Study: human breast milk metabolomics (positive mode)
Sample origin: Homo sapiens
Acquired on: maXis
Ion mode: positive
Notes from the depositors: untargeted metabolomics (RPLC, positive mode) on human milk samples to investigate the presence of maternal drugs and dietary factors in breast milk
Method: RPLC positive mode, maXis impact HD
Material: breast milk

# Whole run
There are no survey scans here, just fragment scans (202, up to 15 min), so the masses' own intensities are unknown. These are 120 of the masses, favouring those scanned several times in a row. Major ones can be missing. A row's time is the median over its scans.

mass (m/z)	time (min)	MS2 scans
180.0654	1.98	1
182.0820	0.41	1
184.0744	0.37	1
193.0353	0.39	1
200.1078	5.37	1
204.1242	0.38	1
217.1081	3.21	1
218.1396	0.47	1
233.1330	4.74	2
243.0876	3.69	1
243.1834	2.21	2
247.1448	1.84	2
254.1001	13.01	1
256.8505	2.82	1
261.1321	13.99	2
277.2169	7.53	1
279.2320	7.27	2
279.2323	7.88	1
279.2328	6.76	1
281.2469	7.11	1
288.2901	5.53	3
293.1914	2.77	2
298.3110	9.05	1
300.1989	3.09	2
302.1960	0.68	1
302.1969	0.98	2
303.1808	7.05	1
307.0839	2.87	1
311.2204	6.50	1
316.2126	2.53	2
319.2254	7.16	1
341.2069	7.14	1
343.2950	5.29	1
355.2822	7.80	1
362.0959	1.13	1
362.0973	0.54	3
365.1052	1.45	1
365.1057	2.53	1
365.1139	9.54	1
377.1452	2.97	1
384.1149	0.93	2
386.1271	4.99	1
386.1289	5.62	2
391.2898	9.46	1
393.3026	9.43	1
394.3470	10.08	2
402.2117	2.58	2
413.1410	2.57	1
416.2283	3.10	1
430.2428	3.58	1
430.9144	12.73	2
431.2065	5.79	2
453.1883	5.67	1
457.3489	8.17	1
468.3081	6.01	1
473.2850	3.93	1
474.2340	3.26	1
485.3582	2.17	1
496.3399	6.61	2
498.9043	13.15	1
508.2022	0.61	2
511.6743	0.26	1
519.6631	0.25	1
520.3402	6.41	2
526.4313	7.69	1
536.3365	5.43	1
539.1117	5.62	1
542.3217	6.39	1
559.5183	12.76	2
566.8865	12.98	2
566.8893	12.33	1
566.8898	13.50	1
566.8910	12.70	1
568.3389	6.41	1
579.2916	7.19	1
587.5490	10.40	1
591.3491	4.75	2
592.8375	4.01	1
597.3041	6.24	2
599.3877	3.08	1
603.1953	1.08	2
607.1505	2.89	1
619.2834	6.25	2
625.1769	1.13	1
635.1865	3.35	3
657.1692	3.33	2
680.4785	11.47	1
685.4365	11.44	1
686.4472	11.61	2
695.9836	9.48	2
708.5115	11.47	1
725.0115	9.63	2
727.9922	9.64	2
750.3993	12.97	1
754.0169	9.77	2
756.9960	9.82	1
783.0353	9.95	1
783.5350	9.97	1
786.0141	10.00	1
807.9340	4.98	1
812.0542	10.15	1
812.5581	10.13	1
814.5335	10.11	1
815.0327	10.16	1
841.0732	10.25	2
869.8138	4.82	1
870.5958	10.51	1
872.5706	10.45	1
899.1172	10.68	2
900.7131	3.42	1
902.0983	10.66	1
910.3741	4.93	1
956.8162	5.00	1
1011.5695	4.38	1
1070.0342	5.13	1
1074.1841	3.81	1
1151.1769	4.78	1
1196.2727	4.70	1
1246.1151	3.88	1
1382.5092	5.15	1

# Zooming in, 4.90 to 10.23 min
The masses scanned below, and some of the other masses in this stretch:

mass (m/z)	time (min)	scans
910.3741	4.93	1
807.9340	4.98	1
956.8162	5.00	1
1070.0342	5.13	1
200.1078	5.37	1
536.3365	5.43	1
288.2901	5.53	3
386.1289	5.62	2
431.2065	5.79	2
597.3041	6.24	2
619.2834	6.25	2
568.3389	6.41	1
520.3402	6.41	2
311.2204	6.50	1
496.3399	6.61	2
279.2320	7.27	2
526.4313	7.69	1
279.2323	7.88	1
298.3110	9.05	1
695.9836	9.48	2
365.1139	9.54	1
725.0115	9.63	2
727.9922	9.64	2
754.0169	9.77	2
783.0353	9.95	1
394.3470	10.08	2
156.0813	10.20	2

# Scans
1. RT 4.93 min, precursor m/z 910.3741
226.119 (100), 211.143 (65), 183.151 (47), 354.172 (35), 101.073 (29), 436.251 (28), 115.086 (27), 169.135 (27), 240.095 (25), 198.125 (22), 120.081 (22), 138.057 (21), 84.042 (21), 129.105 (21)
Small ions: 169.135 C9H17N2O+, 115.086 C5H11N2O+. Formula: undetermined. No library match.

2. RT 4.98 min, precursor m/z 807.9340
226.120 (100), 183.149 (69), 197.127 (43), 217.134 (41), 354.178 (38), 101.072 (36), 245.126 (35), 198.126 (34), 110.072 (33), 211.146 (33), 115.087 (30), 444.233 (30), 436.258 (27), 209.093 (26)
Small ions: 115.087 C5H11N2O+, 101.072 C4H9N2O+. Formula: undetermined. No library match.

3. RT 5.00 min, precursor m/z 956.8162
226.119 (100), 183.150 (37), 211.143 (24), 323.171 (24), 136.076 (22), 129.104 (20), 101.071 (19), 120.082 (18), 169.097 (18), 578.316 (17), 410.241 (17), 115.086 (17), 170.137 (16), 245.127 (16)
Small ions: 129.104 C6H13N2O+, 120.082 C8H10N+, 115.086 C5H11N2O+, 101.071 C4H9N2O+. Commonly read as 120.082 (phenylalanine immonium), though other structures fit. Formula: undetermined. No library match.

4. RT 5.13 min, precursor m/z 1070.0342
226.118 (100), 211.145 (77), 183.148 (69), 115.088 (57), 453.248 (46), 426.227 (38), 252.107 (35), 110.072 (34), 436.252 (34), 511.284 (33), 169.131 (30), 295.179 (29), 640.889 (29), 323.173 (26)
Small ions: 115.088 C5H11N2O+. Formula: undetermined. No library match.

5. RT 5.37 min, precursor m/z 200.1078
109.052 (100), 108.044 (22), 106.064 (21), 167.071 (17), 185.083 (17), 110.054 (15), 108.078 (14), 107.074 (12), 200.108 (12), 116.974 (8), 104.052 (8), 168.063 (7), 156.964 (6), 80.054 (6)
Likely formula C13H13NO ([M+H]+, ion C13H14NO+). This scan alone may not settle the call. Estimated probability 0.93.
Assigned peaks: 108.044: C6H6NO+ loss of C7H8; 200.108: C13H14NO+ precursor

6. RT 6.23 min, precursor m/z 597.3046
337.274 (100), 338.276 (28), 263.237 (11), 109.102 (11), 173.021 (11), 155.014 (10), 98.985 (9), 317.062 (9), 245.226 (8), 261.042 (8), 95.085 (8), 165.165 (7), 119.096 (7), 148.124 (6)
Tentatively the lipid LPI 18:2 (C27H49O12P, [M+H]+). Estimated probability 0.64.
Assigned peaks: 95.085: C7H11+; 98.985: H4O4P+; 109.102: C8H13+; 165.165: C12H21+; 173.021: C3H10O6P+; 245.226: C18H29+; 261.042: C13H9O6+; 263.237: C18H31O+; 337.274: C21H37O3+

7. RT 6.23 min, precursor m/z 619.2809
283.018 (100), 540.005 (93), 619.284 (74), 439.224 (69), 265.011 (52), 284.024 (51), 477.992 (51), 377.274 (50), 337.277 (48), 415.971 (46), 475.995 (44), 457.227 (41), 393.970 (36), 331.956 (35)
Appears at about the same time as scan 6, and the two masses fit one molecule, C27H49O12P, as [M+H]+ there and [M+Na]+ here. Tentatively the lipid LPI 18:2 (C27H49O12P, [M+Na]+).

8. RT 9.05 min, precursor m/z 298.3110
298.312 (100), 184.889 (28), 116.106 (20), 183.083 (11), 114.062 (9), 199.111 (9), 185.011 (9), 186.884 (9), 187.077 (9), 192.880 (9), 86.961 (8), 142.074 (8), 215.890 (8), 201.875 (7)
Best ion formula, uncertain: C19H40NO+.

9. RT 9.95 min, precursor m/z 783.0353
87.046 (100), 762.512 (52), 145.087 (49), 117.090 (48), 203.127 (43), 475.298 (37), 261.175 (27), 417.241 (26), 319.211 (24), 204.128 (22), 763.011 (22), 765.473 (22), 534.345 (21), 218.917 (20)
Small ions: 87.046 C4H7O2+. Formula: undetermined. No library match.

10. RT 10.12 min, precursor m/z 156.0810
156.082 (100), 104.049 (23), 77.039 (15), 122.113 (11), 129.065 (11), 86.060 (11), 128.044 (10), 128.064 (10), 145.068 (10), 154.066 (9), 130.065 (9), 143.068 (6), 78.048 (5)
Likely formula C11H9N ([M+H]+, ion C11H10N+).

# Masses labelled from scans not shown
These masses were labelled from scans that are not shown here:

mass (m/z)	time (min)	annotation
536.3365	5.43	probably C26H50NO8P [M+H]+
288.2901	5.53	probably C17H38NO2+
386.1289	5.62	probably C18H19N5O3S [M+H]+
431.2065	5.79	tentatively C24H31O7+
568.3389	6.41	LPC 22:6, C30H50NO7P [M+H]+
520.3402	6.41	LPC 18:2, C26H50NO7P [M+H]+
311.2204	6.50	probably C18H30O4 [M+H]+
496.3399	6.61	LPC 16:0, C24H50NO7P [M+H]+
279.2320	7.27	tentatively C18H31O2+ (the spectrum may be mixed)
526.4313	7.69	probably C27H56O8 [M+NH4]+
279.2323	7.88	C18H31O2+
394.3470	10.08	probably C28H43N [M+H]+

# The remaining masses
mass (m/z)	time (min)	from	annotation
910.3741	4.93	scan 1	unknown
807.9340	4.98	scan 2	unknown
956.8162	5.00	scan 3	unknown
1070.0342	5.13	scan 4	unknown
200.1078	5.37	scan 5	probably C13H13NO [M+H]+
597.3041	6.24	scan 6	tentatively LPI 18:2, C27H49O12P [M+H]+
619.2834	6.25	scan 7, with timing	probably [M+Na]+ of the molecule that gives 597.3041 (tentatively LPI 18:2)
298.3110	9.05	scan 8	tentatively C19H40NO+
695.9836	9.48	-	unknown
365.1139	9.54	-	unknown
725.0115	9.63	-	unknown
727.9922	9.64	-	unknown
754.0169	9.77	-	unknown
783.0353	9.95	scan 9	unknown
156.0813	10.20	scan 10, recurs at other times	probably C11H9N [M+H]+ (perhaps background, or a peak's tail)

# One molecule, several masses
- At 6.24 min, 2 masses probably come from one molecule, tentatively LPI 18:2 (C27H49O12P): 597.3041 [M+H]+ and 619.2834 [M+Na]+.